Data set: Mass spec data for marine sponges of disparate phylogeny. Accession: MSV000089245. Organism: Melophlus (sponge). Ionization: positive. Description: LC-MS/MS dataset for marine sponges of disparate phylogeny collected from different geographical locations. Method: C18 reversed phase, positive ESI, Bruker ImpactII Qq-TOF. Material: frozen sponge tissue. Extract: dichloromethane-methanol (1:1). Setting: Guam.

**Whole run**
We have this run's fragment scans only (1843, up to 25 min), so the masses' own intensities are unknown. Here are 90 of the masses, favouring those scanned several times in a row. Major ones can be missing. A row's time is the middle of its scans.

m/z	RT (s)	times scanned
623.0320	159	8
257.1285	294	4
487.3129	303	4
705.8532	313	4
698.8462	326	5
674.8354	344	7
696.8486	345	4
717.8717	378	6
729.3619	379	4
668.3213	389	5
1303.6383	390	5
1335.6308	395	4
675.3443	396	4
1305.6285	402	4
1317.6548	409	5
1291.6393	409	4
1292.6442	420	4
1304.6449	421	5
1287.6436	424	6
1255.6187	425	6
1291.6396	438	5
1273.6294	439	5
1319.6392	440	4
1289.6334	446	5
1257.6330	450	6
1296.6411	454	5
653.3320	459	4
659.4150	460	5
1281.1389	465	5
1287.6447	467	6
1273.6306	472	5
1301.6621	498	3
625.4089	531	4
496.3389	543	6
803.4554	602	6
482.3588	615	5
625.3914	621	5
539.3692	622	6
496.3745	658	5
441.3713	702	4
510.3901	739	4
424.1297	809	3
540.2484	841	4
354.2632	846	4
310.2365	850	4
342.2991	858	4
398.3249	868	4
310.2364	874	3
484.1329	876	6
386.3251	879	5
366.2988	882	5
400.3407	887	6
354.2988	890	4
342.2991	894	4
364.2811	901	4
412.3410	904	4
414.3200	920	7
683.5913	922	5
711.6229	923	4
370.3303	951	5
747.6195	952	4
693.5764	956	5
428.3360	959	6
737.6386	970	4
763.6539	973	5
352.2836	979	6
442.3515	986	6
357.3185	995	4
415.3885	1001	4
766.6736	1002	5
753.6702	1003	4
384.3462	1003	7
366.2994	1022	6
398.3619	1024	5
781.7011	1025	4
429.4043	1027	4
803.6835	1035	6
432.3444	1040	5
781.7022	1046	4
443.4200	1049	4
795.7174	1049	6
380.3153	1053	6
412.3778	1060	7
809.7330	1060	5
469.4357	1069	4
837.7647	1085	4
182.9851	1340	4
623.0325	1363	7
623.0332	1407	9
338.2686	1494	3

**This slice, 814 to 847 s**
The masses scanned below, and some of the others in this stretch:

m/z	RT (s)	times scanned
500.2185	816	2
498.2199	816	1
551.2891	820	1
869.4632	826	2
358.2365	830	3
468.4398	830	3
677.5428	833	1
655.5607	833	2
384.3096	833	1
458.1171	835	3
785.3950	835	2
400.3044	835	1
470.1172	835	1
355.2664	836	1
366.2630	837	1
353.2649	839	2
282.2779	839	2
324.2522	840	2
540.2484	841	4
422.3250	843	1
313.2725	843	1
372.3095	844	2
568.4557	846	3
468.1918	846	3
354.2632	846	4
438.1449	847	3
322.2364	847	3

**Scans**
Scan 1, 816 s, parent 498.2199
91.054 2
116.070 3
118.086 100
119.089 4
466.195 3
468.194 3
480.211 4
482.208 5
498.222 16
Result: Small ions: 118.086 C5H12NO2+. Candidate ion formulas, none certain: C30H32N3O2S+, score 0.42. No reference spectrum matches.

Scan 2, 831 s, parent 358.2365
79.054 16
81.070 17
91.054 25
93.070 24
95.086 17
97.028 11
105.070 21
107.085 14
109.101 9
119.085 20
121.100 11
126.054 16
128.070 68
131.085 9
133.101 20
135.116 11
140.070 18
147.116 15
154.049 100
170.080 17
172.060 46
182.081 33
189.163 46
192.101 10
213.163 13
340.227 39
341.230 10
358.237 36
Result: Ion C22H32NO3+, likely [M+H]+ of C22H31NO3; structure open. Confidence 0.96.
Peak formulas, by exact mass: 358.237 C22H32NO3+ (precursor) | 340.227 C22H30NO2+ (H2O lost) | 213.163 C16H21+ (C6H11NO3 lost) | 192.101 C11H14NO2+ (C11H18O lost) | 189.163 C14H21+ (C8H11NO3 lost) | 182.081 C9H12NO3+ (C13H20 lost) | 170.080 C8H12NO3+ (C14H20 lost) | 154.049 C7H8NO3+ | 147.116 C11H15+ | 140.070 C7H10NO2+ | 135.116 C10H15+ | 133.101 C10H13+ | 131.085 C10H11+ | 128.070 C6H10NO2+ | 126.054 C6H8NO2+ | 121.100 C9H13+ | 119.085 C9H11+ | 109.101 C8H13+ | 107.085 C8H11+ | 105.070 C8H9+ | 97.028 C5H5O2+ | 95.086 C7H11+ | 93.070 C7H9+ | 91.054 C7H7+ | 81.070 C6H9+ | 79.054 C6H7+

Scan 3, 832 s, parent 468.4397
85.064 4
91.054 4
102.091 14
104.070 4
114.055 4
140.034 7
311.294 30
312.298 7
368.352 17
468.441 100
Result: [M+H]+ of C29H57NO3; a weak lead is CCCCCCCCCCCCCCCCCC(=O)OCCN1C(C)(C)CC(O)CC1(C)C or something close to it. Confidence 0.67.
Peak formulas, by exact mass: 468.441 C29H58NO3+ (precursor) | 368.352 C23H46NO2+ (C6H12O lost) | 311.294 C20H39O2+ (C9H19NO lost) | 114.055 C5H8NO2+ | 104.070 C4H10NO2+ | 102.091 C5H12NO+ | 91.054 C7H7+ | 85.064 C5H9O+

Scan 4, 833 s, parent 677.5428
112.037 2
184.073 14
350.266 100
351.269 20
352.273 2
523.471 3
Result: Ion formula C38H74N2NaO6+; adduct and structure open. This ion alone may not settle the call. Confidence 0.97.
Peak formulas, by exact mass: 350.266 C19H37NNaO3+

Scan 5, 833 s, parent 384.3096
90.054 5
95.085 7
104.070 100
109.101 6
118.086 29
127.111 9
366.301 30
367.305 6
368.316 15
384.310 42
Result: Ion formula C22H42NO4+; adduct and structure open. Confidence 0.99.
Peak formulas, by exact mass: 384.310 C22H42NO4+ (precursor) | 366.301 C22H40NO3+ (H2O lost) | 127.111 C8H15O+ | 118.086 C5H12NO2+ | 109.101 C8H13+ | 104.070 C4H10NO2+ | 95.085 C7H11+ | 90.054 C3H8NO2+

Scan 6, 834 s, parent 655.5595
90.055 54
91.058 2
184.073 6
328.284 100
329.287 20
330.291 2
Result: Ion formula C38H75N2O6+; adduct and structure open. Confidence 0.99. Likely class: Carboxylic acids and derivatives.
Peak formulas, by exact mass: 328.284 C19H38NO3+ | 90.055 C3H8NO2+

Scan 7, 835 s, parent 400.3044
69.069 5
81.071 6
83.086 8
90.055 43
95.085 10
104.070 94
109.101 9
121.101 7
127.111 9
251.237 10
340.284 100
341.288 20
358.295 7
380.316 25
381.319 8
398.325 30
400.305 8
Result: [M+H]+ of C22H41NO5; a weak lead is 2-(octadecanoylamino)butanedioic acid, CCCCCCCCCCCCCCCCCC(=O)NC(CC(=O)O)C(=O)O or something close to it. Confidence 0.51.
Peak formulas, by exact mass: 400.305 C22H42NO5+ (precursor) | 358.295 C20H40NO4+ (C2H2O lost) | 340.284 C20H38NO3+ (C2H4O2 lost) | 251.237 C17H31O+ (C5H11NO4 lost) | 127.111 C8H15O+ | 121.101 C9H13+ | 109.101 C8H13+ | 104.070 C4H10NO2+ | 95.085 C7H11+ | 90.055 C3H8NO2+ | 83.086 C6H11+ | 69.069 C5H9+

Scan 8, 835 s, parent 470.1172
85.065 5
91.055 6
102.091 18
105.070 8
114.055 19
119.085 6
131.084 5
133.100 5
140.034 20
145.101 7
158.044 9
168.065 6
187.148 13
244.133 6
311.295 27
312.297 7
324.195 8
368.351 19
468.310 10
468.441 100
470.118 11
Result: Small ions: 145.101 C11H13+, 140.034 C6H6NO3+, 133.100 C10H13+, 131.084 C10H11+, 119.085 C9H11+, 114.055 C5H8NO2+, 105.070 C8H9+, 102.091 C5H12NO+, 85.065 C5H9O+. No formula scored well. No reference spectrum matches.

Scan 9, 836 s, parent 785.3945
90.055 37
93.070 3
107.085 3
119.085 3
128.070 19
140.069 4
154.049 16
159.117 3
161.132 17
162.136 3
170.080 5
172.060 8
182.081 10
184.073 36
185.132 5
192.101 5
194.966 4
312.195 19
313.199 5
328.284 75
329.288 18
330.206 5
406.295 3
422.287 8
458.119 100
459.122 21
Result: Small ions: 161.132 C12H17+, 154.049 C7H8NO3+, 128.070 C6H10NO2+, 90.055 C3H8NO2+. No formula scored well. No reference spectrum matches.

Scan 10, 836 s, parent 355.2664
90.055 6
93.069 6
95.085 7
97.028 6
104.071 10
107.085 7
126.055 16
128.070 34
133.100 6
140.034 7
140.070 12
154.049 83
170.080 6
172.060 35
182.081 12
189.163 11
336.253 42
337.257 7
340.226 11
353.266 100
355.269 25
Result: Ion C20H36NO4+, likely [M+H]+ of C20H35NO4; structure open. What was isolated is the M+1 isotope of that ion. Confidence 0.89.

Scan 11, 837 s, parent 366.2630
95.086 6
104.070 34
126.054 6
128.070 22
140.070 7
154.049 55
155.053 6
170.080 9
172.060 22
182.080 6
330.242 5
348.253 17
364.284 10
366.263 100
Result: Ion formula C21H36NO4+; adduct and structure open. Confidence 0.99.
Peak formulas, by exact mass: 366.263 C21H36NO4+ (precursor) | 348.253 C21H34NO3+ (H2O lost) | 330.242 C21H32NO2+ (2 H2O lost) | 182.080 C9H12NO3+ (C12H24O lost) | 172.060 C7H10NO4+ (C14H26 lost) | 170.080 C8H12NO3+ (C13H24O lost) | 154.049 C7H8NO3+ | 140.070 C7H10NO2+ | 128.070 C6H10NO2+ | 126.054 C6H8NO2+ | 104.070 C4H10NO2+ | 95.086 C7H11+

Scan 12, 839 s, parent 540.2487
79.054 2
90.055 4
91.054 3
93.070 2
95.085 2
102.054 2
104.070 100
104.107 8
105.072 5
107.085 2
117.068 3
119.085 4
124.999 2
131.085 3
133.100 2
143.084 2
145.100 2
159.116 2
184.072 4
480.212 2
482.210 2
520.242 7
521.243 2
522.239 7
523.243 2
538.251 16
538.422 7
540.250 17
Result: Small ions: 104.107 C5H14NO+, 104.070 C4H10NO2+. No formula scored well. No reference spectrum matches.

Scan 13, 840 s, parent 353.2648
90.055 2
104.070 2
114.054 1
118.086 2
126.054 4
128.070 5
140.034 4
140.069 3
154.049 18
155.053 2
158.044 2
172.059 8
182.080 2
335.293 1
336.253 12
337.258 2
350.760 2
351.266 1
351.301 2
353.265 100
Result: Ion formula C19H38NaO4+; adduct and structure open. This ion alone may not settle the call.

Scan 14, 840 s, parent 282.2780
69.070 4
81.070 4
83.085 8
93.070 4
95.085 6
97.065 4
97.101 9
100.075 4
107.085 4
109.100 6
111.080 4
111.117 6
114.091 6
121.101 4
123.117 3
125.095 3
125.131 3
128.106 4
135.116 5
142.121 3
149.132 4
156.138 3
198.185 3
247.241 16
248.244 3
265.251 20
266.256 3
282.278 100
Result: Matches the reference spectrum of FA 18:1 amide: C18H35NO, ion [M+H]+. Compound class: fatty acid amide.
Peak formulas, by exact mass: 282.278 C18H36NO+ (precursor) | 265.251 C18H33O+ (NH3 lost) | 247.241 C18H31+ (H2O + NH3 lost) | 198.185 C12H24NO+ (C6H12 lost) | 156.138 C9H18NO+ (C9H18 lost) | 149.132 C11H17+ | 142.121 C8H16NO+ (C10H20 lost) | 135.116 C10H15+ | 128.106 C7H14NO+ (C11H22 lost) | 125.095 C8H13O+ (C10H23N lost) | 123.117 C9H15+ (C9H21NO lost) | 121.101 C9H13+ | 114.091 C6H12NO+ (C12H24 lost) | 111.117 C8H15+ (C10H21NO lost) | 111.080 C7H11O+ (C11H25N lost) | 109.100 C8H13+ (C10H23NO lost) | 107.085 C8H11+ | 100.075 C5H10NO+ (C13H26 lost) | 97.101 C7H13+ (C11H23NO lost) | 97.065 C6H9O+ (C12H27N lost) | 95.085 C7H11+ (C11H25NO lost) | 93.070 C7H9+ | 83.085 C6H11+ (C12H25NO lost) | 81.070 C6H9+

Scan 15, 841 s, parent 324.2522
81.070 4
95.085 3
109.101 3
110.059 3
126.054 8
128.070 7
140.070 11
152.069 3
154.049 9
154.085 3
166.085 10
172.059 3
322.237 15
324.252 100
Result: Ion C19H34NO3+, likely [M+H]+ of C19H33NO3; structure open. Confidence 0.99. Likely class: Pyrrolidines.
Candidates for C19H33NO3 [M+H]+, with the chance of each: Melophlin O, CCC(C)CCCCCCCCC(O)=C1C(=O)C(C)N(C)C1=O (15%) | Melophlin N, CC(C)CCCCCCCCCC(O)=C1C(=O)C(C)N(C)C1=O (12%) | Melophlin C, CCCCCCCC(C)CCCC(O)=C1C(=O)C(C)N(C)C1=O (9%) | melophlin B, CCCCCCCCC(C)CCC(O)=C1C(=O)C(C)N(C)C1=O (6%) | none of these (58%)
Peak formulas, by exact mass: 324.252 C19H34NO3+ (precursor) | 166.085 C9H12NO2+ (C10H22O lost) | 154.049 C7H8NO3+ (C12H26 lost) | 140.070 C7H10NO2+ (C12H24O lost) | 128.070 C6H10NO2+ (C13H24O lost) | 126.054 C6H8NO2+ (C13H26O lost) | 110.059 C6H8NO+ | 109.101 C8H13+ | 95.085 C7H11+ | 81.070 C6H9+

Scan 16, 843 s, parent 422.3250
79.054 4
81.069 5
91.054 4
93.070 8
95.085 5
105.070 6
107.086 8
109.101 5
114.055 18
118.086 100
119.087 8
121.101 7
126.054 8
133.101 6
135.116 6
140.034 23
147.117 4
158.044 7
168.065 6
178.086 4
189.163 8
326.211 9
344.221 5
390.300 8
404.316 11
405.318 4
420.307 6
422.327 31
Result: Ion formula C25H44NO4+; adduct and structure open. Confidence 0.99.
Peak formulas, by exact mass: 422.327 C25H44NO4+ (precursor) | 404.316 C25H42NO3+ (H2O lost) | 390.300 C24H40NO3+ (CH4O lost) | 189.163 C14H21+ | 168.065 C8H10NO3+ | 158.044 C6H8NO4+ | 140.034 C6H6NO3+ | 135.116 C10H15+ | 133.101 C10H13+ | 126.054 C6H8NO2+ | 121.101 C9H13+ | 118.086 C5H12NO2+ | 114.055 C5H8NO2+ | 109.101 C8H13+ | 107.086 C8H11+ | 105.070 C8H9+ | 95.085 C7H11+ | 93.070 C7H9+ | 91.054 C7H7+ | 81.069 C6H9+

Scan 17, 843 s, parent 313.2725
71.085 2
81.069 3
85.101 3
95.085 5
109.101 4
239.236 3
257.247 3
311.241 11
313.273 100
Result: Ion formula C19H37O3+; adduct and structure open. Confidence 1.00. Likely class: Glycerolipids.
Peak formulas, by exact mass: 313.273 C19H37O3+ (precursor) | 257.247 C16H33O2+ (C3H4O lost) | 239.236 C16H31O+ (C3H6O2 lost) | 109.101 C8H13+ | 95.085 C7H11+ | 85.101 C6H13+ | 81.069 C6H9+ | 71.085 C5H11+

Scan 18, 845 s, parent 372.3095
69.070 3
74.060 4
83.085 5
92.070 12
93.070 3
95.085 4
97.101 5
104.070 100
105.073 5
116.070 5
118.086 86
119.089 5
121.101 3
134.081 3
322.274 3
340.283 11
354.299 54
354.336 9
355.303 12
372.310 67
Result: Ion formula C21H42NO4+; adduct and structure open. Confidence 1.00. Likely class: Carboxylic acids and derivatives.
Peak formulas, by exact mass: 372.310 C21H42NO4+ (precursor) | 354.299 C21H40NO3+ (H2O lost) | 340.283 C20H38NO3+ (CH4O lost) | 118.086 C5H12NO2+ | 116.070 C5H10NO2+ | 104.070 C4H10NO2+ | 97.101 C7H13+ | 92.070 C3H10NO2+ | 83.085 C6H11+ | 74.060 C3H8NO+

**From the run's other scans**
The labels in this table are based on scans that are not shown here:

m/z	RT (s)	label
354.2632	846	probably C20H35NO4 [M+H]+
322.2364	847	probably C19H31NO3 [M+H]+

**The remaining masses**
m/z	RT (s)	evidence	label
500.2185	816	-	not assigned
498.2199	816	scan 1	not assigned
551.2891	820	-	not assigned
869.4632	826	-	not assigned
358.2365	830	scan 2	probably C22H31NO3 [M+H]+
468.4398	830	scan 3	tentatively CCCCCCCCCCCCCCCCCC(=O)OCCN1C(C)(C)CC(O)CC1(C)C or an isomer, C29H57NO3 [M+H]+, usually a lab contaminant
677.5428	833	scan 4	probably C38H74N2NaO6+
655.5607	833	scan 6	C38H75N2O6+
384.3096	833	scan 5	C22H42NO4+
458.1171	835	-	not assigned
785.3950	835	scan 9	not assigned
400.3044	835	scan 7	tentatively 2-(octadecanoylamino)butanedioic acid or an isomer, C22H41NO5 [M+H]+
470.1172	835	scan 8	not assigned
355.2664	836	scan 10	perhaps an isotope peak of C20H36NO4+
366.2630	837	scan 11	C21H36NO4+
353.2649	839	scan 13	probably C19H38NaO4+
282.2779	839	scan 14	putatively FA 18:1 amide, C18H35NO [M+H]+, usually a lab contaminant
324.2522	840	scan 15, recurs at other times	probably C19H33NO3 [M+H]+ (perhaps background, or a peak's tail)
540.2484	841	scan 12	not assigned
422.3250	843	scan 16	C25H44NO4+
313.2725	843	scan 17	C19H37O3+
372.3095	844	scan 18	C21H42NO4+
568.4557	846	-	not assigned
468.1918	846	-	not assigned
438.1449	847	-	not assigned